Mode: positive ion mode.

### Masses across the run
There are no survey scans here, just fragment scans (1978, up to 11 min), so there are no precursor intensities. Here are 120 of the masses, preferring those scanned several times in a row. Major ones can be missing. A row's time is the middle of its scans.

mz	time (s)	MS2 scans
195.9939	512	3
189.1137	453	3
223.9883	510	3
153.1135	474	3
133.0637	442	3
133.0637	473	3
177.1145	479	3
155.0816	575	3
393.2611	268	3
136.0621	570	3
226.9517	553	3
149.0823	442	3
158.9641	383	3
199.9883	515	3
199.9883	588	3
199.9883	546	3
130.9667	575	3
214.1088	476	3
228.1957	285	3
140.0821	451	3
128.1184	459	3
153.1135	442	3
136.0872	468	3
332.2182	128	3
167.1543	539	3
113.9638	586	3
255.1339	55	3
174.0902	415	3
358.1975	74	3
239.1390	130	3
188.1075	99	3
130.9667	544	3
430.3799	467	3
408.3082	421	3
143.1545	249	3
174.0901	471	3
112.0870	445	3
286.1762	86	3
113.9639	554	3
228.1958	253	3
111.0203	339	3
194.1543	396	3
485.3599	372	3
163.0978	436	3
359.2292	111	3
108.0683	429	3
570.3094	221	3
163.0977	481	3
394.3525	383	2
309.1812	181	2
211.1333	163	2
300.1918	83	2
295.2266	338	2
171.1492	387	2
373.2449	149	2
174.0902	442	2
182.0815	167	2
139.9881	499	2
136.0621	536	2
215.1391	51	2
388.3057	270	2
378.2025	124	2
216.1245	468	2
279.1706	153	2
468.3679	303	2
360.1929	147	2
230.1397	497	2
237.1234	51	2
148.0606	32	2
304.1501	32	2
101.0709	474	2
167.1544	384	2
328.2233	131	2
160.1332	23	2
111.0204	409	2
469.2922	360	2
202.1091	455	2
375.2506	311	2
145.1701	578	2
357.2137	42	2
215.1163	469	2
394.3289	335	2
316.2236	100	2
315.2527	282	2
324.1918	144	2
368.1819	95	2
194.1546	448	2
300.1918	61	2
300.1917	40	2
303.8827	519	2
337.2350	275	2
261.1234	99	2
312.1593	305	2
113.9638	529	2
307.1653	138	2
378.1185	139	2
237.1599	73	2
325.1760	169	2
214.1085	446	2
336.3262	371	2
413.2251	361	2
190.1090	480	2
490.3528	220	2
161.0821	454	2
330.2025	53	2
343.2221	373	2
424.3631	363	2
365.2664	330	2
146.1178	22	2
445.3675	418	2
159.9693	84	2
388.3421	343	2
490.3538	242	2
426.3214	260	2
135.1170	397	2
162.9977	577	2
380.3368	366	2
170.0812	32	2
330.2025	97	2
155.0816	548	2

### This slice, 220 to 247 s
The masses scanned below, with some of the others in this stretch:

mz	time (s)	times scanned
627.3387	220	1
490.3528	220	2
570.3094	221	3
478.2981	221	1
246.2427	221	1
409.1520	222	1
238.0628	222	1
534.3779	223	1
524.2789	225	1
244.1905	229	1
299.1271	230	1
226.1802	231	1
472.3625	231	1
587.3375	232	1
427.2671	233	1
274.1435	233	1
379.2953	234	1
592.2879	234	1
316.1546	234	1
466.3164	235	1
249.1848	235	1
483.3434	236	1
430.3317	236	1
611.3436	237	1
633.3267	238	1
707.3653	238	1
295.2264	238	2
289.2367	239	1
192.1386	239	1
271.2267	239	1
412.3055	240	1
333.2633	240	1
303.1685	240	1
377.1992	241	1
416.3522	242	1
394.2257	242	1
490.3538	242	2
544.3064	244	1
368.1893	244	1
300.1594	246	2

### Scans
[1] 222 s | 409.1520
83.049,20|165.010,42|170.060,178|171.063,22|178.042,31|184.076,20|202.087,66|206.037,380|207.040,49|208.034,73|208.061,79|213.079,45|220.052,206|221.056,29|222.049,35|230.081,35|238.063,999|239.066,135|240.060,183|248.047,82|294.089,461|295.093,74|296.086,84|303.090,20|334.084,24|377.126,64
Best structure, with high confidence: amlodipine, CCOC(=O)C1=C(COCCN)NC(C)=C(C(=O)OC)C1c1ccccc1Cl (C20H25ClN2O5, [M+H]+).
Peak formulas, by exact mass: 165.010 C9H6ClO+ | 170.060 C11H8NO+ | 202.087 C12H12NO2+ | 206.037 C11H9ClNO+ | 208.061 C10H10NO4+ | 213.079 C10H14ClN2O+ | 220.052 C12H11ClNO+ | 238.063 C12H13ClNO2+ | 248.047 C13H11ClNO2+ | 294.089 C15H17ClNO3+ | 377.126 C19H22ClN2O4+ loss of CH4O
Structure candidates for C20H25ClN2O5 [M+H]+, most likely first: amlodipine, CCOC(=O)C1=C(COCCN)NC(C)=C(C(=O)OC)C1c1ccccc1Cl 0.99 | something else 0.01

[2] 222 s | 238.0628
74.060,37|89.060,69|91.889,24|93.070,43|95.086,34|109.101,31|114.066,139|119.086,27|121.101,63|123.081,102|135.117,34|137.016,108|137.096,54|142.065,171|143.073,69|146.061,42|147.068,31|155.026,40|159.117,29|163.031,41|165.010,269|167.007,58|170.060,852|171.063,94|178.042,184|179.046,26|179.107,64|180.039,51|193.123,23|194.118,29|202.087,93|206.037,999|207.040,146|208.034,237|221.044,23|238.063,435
Ion C12H13ClNO2+, likely [M+H]+ of C12H12ClNO2; structure open.
Peak formulas, by exact mass: 93.070 C7H9+ | 121.101 C9H13+ | 123.081 C8H11O+ | 137.016 C8H6Cl+ | 137.096 C9H13O+ | 142.065 C10H8N+ loss of C2H5ClO2 | 146.061 C9H8NO+ loss of C3H5ClO | 163.031 C10H8Cl+ loss of C2H5NO2 | 165.010 C9H6ClO+ loss of C3H7NO | 170.060 C11H8NO+ | 178.042 C10H9ClN+ loss of C2H4O2 | 202.087 C12H12NO2+ loss of HCl | 206.037 C11H9ClNO+ loss of CH4O | 238.063 C12H13ClNO2+ precursor

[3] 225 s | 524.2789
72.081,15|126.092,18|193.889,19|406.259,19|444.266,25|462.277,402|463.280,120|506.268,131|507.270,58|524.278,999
Mass differences fit H2O to 506.268. Tentative formulas, best first: C26H42N3O6S+ 0.60. Top candidate: [M+H]+ of C26H41N3O6S. Assuming C26H42N3O6S+: peaks explained: 506.268 C26H40N3O5S+, 406.259 C23H36NO5+, 126.092 C7H12NO+. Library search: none.

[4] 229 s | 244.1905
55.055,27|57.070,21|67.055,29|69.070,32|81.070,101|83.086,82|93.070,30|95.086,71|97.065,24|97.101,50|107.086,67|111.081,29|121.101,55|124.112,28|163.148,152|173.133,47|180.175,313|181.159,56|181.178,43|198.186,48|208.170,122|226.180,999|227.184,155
Ion C13H26NO3+, likely [M+H]+ of C13H25NO3; structure open.
Peak formulas, by exact mass: 81.070 C6H9+ | 83.086 C6H11+ | 95.086 C7H11+ | 97.101 C7H13+ | 107.086 C8H11+ | 121.101 C9H13+ | 163.148 C12H19+ | 173.133 C13H17+ | 180.175 C12H22N+ loss of CH2O2 + H2O | 181.159 C12H21O+ loss of CH5NO2 | 198.186 C12H24NO+ loss of CH2O2 | 208.170 C13H22NO+ loss of 2 H2O | 226.180 C13H24NO2+ loss of H2O
Structure candidates for C13H25NO3 [M+H]+, most likely first: 13-amino-13-oxotridecanoic acid, NC(=O)CCCCCCCCCCCC(=O)O (in silico) 0.21 | something else 0.79

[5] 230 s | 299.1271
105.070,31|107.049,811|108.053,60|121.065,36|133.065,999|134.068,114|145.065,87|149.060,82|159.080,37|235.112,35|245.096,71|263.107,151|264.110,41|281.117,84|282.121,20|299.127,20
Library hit: Enterolactone; C18H18O4; [M+H]+; O=C1OCC(Cc2cccc(O)c2)C1Cc1cccc(O)c1. Class: Lignans, neolignans and related compounds / Furanoid lignans.
Peak formulas, by exact mass: 105.070 C8H9+ | 107.049 C7H7O+ (*Cc1cccc(O)c1) | 121.065 C8H9O+ | 133.065 C9H9O+ | 145.065 C10H9O+ | 149.060 C9H9O2+ | 159.080 C11H11O+ | 235.112 C17H15O+ loss of CH2O2 + H2O | 245.096 C18H13O+ loss of 3 H2O | 263.107 C18H15O2+ loss of 2 H2O | 281.117 C18H17O3+ loss of H2O | 299.127 C18H19O4+ precursor

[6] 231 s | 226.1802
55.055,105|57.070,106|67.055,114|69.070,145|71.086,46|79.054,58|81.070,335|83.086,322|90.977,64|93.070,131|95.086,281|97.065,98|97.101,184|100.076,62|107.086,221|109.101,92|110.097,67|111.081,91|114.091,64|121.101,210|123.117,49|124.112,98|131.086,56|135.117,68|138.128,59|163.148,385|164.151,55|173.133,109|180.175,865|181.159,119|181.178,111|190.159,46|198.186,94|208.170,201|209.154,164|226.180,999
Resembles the [M+H-H2O]+ spectrum of FA 13:1;O2 (m/z 227.1642); the precursor differs by +HN -O. Ion formula C13H24NO2+. Reads as O replaced by NH (such as acid to amide). Treat the relationship as a lead only.
Peak formulas, by exact mass: 55.055 C4H7+ | 57.070 C4H9+ | 67.055 C5H7+ | 69.070 C5H9+ | 71.086 C5H11+ | 79.054 C6H7+ | 81.070 C6H9+ | 83.086 C6H11+ | 93.070 C7H9+ | 95.086 C7H11+ | 97.065 C6H9O+ | 97.101 C7H13+ | 100.076 C5H10NO+ | 107.086 C8H11+ | 109.101 C8H13+ | 110.097 C7H12N+ | 111.081 C7H11O+ | 114.091 C6H12NO+ | 121.101 C9H13+ | 123.117 C9H15+ | 124.112 C8H14N+ | 135.117 C10H15+ loss of C3H9NO2 | 138.128 C9H16N+ loss of C4H8O2 | 163.148 C12H19+ loss of CH5NO2 | 180.175 C12H22N+ loss of CH2O2 | 181.159 C12H21O+ loss of CH3NO | 226.180 C13H24NO2+ precursor

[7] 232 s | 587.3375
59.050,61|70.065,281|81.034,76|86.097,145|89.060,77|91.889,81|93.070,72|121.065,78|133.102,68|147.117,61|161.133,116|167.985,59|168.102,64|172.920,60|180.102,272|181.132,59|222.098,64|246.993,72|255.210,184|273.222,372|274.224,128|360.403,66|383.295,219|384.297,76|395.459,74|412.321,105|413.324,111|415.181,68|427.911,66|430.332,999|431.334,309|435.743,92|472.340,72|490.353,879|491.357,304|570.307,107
Small ions: 161.133 C12H17+, 147.117 C11H15+, 133.102 C10H13+, 121.065 C8H9O+, 93.070 C7H9+, 89.060 C4H9O2+, 86.097 C5H12N+, 81.034 C5H5O+, 70.065 C4H8N+, 59.050 C3H7O+. No formula scored well. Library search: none.

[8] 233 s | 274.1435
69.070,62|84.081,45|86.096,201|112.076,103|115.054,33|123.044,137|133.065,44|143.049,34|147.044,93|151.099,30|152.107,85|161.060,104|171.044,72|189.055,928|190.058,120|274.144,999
Tentatively O=C(C=CC=Cc1ccc(O)c(O)c1)N1CCCCC1 (C16H19NO3, [M+H]+).
Peak formulas, by exact mass: 69.070 C5H9+ | 84.081 C5H10N+ | 86.096 C5H12N+ | 112.076 C6H10NO+ | 123.044 C7H7O2+ | 133.065 C9H9O+ | 147.044 C9H7O2+ | 152.107 C9H14NO+ | 161.060 C10H9O2+ | 171.044 C11H7O2+ | 189.055 C11H9O3+ loss of C5H11N | 274.144 C16H20NO3+ precursor
Structure candidates for C16H19NO3 [M+H]+, most likely first: O=C(C=CC=Cc1ccc(O)c(O)c1)N1CCCCC1 0.66 | something else 0.34

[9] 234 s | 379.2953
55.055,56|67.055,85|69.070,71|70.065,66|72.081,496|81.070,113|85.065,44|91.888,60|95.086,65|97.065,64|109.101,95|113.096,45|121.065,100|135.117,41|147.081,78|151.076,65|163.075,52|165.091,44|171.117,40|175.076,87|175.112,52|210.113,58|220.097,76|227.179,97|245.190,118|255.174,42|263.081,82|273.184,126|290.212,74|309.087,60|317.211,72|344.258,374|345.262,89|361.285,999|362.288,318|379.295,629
Ion C22H39N2O3+, likely [M+H]+ of C22H38N2O3; structure open.
Peak formulas, by exact mass: 55.055 C4H7+ | 67.055 C5H7+ | 69.070 C5H9+ | 70.065 C4H8N+ | 72.081 C4H10N+ | 81.070 C6H9+ | 85.065 C5H9O+ | 95.086 C7H11+ | 97.065 C6H9O+ | 109.101 C8H13+ | 113.096 C7H13O+ | 121.065 C8H9O+ | 135.117 C10H15+ | 147.081 C10H11O+ | 151.076 C9H11O2+ | 163.075 C10H11O2+ | 165.091 C10H13O2+ | 171.117 C13H15+ | 175.076 C11H11O2+ | 175.112 C12H15O+ | 210.113 C11H16NO3+ | 245.190 C17H25O+ | 290.212 C18H28NO2+ loss of C4H11NO | 344.258 C22H34NO2+ loss of H2O + NH3 | 361.285 C22H37N2O2+ loss of H2O | 379.295 C22H39N2O3+ precursor

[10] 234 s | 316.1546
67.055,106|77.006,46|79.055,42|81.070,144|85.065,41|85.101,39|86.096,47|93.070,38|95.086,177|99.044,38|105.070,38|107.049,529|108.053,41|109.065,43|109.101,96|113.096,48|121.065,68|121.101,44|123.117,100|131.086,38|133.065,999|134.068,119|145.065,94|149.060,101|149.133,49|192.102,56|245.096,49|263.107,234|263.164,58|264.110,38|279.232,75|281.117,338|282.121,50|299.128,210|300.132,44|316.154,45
Appears at about the same time as scan 5, and together they fit one molecule, C18H18O4, as [M+H]+ there and [M+NH4]+ here. Level 3: C18H18O4 | [M+NH4]+ | Enterolactone or isomer | C1(=O)OCC(Cc2cccc(O)c2)C1Cc1cccc(O)c1.
Peak formulas, by exact mass: 105.070 C8H9+ | 107.049 C7H7O+ | 109.065 C7H9O+ | 121.065 C8H9O+ | 133.065 C9H9O+ | 145.065 C10H9O+ | 149.060 C9H9O2+ | 245.096 C18H13O+ | 263.107 C18H15O2+ loss of 2 H2O + NH3 | 281.117 C18H17O3+ loss of H2O + NH3 | 299.128 C18H19O4+ loss of NH3 | 316.154 C18H22NO4+ precursor

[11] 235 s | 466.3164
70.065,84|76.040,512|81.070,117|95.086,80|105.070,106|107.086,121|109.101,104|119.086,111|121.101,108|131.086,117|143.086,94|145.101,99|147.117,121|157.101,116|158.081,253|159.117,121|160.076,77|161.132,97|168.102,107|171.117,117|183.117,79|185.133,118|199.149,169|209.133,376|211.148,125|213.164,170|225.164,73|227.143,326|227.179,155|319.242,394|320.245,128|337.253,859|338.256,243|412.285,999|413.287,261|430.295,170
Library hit: glycocholic acid; C26H43NO6; [M+H]+; CC(CCC(O)=NCC(=O)O)C1CCC2C3C(O)CC4CC(O)CCC4(C)C3CC(O)C12C.
Peak formulas, by exact mass: 76.040 C2H6NO2+ | 81.070 C6H9+ | 95.086 C7H11+ | 105.070 C8H9+ | 107.086 C8H11+ | 109.101 C8H13+ | 119.086 C9H11+ | 121.101 C9H13+ | 131.086 C10H11+ | 143.086 C11H11+ | 145.101 C11H13+ | 147.117 C11H15+ | 157.101 C12H13+ | 158.081 C7H12NO3+ (*C(C)CCC(O)=NCC(=O)O) | 159.117 C12H15+ | 161.132 C12H17+ | 171.117 C13H15+ | 183.117 C14H15+ | 185.133 C14H17+ | 199.149 C15H19+ | 209.133 C16H17+ | 211.148 C16H19+ | 213.164 C16H21+ | 225.164 C17H21+ | 227.143 C16H19O+ | 227.179 C17H23+ | 319.242 C24H31+ | 337.253 C24H33O+ | 412.285 C26H38NO3+ loss of 3 H2O | 430.295 C26H40NO4+ loss of 2 H2O

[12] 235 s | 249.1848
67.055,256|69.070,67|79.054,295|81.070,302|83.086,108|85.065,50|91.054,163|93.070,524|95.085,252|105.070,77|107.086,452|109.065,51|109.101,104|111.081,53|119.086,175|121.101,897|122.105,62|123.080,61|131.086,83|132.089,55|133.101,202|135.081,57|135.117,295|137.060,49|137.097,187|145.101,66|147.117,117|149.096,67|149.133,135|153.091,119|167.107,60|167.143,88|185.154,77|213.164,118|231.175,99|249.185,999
The ion is C16H25O2+.
Peak formulas, by exact mass: 67.055 C5H7+ | 69.070 C5H9+ | 79.054 C6H7+ | 81.070 C6H9+ | 83.086 C6H11+ | 85.065 C5H9O+ | 91.054 C7H7+ | 93.070 C7H9+ | 95.085 C7H11+ | 105.070 C8H9+ | 107.086 C8H11+ | 109.065 C7H9O+ | 109.101 C8H13+ | 111.081 C7H11O+ | 119.086 C9H11+ | 121.101 C9H13+ | 123.080 C8H11O+ | 131.086 C10H11+ | 133.101 C10H13+ | 135.081 C9H11O+ | 135.117 C10H15+ | 137.060 C8H9O2+ | 137.097 C9H13O+ | 145.101 C11H13+ | 147.117 C11H15+ | 149.096 C10H13O+ | 149.133 C11H17+ | 153.091 C9H13O2+ loss of C7H12 | 167.107 C10H15O2+ loss of C6H10 | 167.143 C11H19O+ loss of C5H6O | 185.154 C11H21O2+ loss of C5H4 | 213.164 C16H21+ loss of 2 H2O | 231.175 C16H23O+ loss of H2O | 249.185 C16H25O2+ precursor

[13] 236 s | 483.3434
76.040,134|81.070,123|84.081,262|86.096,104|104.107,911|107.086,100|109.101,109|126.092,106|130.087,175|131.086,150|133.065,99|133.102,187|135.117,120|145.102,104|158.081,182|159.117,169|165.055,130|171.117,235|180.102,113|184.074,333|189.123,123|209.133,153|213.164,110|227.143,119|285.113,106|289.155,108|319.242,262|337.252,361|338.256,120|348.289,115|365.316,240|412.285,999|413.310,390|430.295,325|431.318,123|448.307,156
Comes out with scan 11, and the two masses fit one molecule, C26H43NO6, as [M+H]+ there and [M+NH4]+ here. Going by this scan only: Mass differences fit H2O + NH3 to 448.307. Small ions: 171.117 C13H15+, 159.117 C12H15+, 158.081 C7H12NO3+, 145.102 C11H13+, 135.117 C10H15+, 133.102 C10H13+, 131.086 C10H11+, 130.087 C6H12NO2+, 126.092 C7H12NO+, 109.101 C8H13+, 107.086 C8H11+, 104.107 C5H14NO+, 86.096 C5H12N+, 84.081 C5H10N+, 81.070 C6H9+, 76.040 C2H6NO2+. No formula scored well. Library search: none.

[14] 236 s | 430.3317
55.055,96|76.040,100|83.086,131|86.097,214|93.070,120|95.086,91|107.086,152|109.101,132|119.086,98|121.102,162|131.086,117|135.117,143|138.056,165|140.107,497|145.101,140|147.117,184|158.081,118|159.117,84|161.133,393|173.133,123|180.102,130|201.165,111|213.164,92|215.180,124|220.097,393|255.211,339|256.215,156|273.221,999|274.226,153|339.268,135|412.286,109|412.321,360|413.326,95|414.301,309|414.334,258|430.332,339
The ion is C27H44NO3+. Class: Steroids and steroid derivatives.
Peak formulas, by exact mass: 55.055 C4H7+ | 76.040 C2H6NO2+ | 83.086 C6H11+ | 86.097 C5H12N+ | 93.070 C7H9+ | 95.086 C7H11+ | 107.086 C8H11+ | 109.101 C8H13+ | 119.086 C9H11+ | 121.102 C9H13+ | 131.086 C10H11+ | 135.117 C10H15+ | 138.056 C7H8NO2+ | 140.107 C8H14NO+ | 145.101 C11H13+ | 147.117 C11H15+ | 158.081 C7H12NO3+ | 159.117 C12H15+ | 161.133 C12H17+ | 173.133 C13H17+ | 180.102 C10H14NO2+ | 201.165 C15H21+ | 213.164 C16H21+ | 215.180 C16H23+ | 220.097 C12H14NO3+ | 255.211 C19H27+ | 273.221 C19H29O+ | 339.268 C24H35O+ loss of C3H9NO2 | 412.321 C27H42NO2+ loss of H2O | 414.301 C26H40NO3+ loss of CH4 | 430.332 C27H44NO3+ precursor

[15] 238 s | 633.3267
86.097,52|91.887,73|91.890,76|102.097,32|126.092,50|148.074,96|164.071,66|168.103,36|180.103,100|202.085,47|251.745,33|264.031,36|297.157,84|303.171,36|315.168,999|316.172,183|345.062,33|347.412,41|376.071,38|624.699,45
Ion C33H46N4NaO7+, likely [M+Na]+ of C33H46N4O7; structure open. Class: Tetrapyrroles and derivatives. Another ion of the same compound would help confirm this.
Peak formulas, by exact mass: 86.097 C5H12N+ | 126.092 C7H12NO+ | 148.074 C7H11NNaO+ | 164.071 C9H10NO2+ | 180.103 C10H14NO2+ | 202.085 C10H13NNaO2+ | 297.157 C16H22N2NaO2+

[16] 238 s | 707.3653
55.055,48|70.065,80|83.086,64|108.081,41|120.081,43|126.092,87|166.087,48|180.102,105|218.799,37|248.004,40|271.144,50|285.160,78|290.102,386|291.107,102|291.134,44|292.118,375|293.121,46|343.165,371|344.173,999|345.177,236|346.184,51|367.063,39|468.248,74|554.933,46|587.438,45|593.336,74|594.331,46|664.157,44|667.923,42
Small ions: 126.092 C7H12NO+, 83.086 C6H11+, 70.065 C4H8N+. No formula scored well. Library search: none.

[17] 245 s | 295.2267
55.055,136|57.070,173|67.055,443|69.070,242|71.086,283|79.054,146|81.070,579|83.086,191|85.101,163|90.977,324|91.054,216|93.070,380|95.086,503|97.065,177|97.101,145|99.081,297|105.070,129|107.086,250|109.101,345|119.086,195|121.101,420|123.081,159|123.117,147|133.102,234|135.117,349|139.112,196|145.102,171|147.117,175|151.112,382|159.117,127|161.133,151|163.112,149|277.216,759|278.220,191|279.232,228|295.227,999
The ion is C18H31O3+.
Peak formulas, by exact mass: 55.055 C4H7+ | 57.070 C4H9+ | 67.055 C5H7+ | 69.070 C5H9+ | 71.086 C5H11+ | 79.054 C6H7+ | 81.070 C6H9+ | 83.086 C6H11+ | 85.101 C6H13+ | 91.054 C7H7+ | 93.070 C7H9+ | 95.086 C7H11+ | 97.065 C6H9O+ | 97.101 C7H13+ | 99.081 C6H11O+ | 105.070 C8H9+ | 107.086 C8H11+ | 109.101 C8H13+ | 119.086 C9H11+ | 121.101 C9H13+ | 123.081 C8H11O+ | 123.117 C9H15+ | 133.102 C10H13+ | 135.117 C10H15+ | 139.112 C9H15O+ | 145.102 C11H13+ | 147.117 C11H15+ | 151.112 C10H15O+ | 159.117 C12H15+ | 161.133 C12H17+ | 163.112 C11H15O+ | 277.216 C18H29O2+ loss of H2O | 295.227 C18H31O3+ precursor

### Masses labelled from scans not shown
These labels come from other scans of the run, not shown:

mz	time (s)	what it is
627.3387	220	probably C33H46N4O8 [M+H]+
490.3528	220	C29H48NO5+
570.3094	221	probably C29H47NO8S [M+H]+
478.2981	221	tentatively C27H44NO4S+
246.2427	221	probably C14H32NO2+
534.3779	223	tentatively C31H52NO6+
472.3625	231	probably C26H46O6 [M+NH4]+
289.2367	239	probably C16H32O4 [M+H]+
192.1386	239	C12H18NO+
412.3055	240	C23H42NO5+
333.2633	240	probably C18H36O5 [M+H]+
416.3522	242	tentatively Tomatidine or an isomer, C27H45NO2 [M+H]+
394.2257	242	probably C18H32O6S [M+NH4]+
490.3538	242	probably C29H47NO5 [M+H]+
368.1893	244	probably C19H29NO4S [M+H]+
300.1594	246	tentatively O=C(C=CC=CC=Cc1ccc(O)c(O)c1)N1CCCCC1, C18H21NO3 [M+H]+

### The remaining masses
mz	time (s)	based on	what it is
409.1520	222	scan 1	amlodipine, C20H25ClN2O5 [M+H]+
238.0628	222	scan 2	probably C12H12ClNO2 [M+H]+
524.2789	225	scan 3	unassigned
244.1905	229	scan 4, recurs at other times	probably C13H25NO3 [M+H]+ (perhaps background, or a peak's tail)
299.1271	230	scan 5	putatively Enterolactone, C18H18O4 [M+H]+
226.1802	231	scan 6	C13H24NO2+
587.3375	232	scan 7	unassigned
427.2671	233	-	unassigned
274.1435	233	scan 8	tentatively O=C(C=CC=Cc1ccc(O)c(O)c1)N1CCCCC1, C16H19NO3 [M+H]+
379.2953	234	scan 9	probably C22H38N2O3 [M+H]+
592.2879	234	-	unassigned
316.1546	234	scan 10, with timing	probably [M+NH4]+ of the molecule that gives 299.1271 (putatively Enterolactone)
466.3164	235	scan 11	putatively glycocholic acid, C26H43NO6 [M+H]+
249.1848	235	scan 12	C16H25O2+
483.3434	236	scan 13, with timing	probably [M+NH4]+ of the molecule that gives 466.3164 (putatively glycocholic acid)
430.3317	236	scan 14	C27H44NO3+
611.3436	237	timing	probably [M+H]+ of the molecule that gives 633.3267 (C33H46N4O7)
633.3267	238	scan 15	probably C33H46N4O7 [M+Na]+
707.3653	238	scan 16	unassigned
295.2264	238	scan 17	C18H31O3+
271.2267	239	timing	probably [M+H-H2O]+ of the molecule that gives 289.2367 (C16H32O4)
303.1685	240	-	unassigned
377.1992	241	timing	probably [M+H]+ of the molecule that gives 394.2257 (C18H32O6S)
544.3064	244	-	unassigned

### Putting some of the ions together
- At 230 s, 2 masses probably come from one molecule, putatively Enterolactone (C18H18O4): 299.1271 [M+H]+ and 316.1546 [M+NH4]+.
- At 235 s, 2 masses probably come from one molecule, putatively glycocholic acid (C26H43NO6): 466.3164 [M+H]+ and 483.3434 [M+NH4]+.
- At 238 s, 2 masses probably come from one molecule, C33H46N4O7: 633.3267 [M+Na]+ and 611.3436 [M+H]+.
- At 239 s, 2 masses probably come from one molecule, C16H32O4: 289.2367 [M+H]+ and 271.2267 [M+H-H2O]+.
- At 242 s, 2 masses probably come from one molecule, C18H32O6S: 394.2257 [M+NH4]+ and 377.1992 [M+H]+.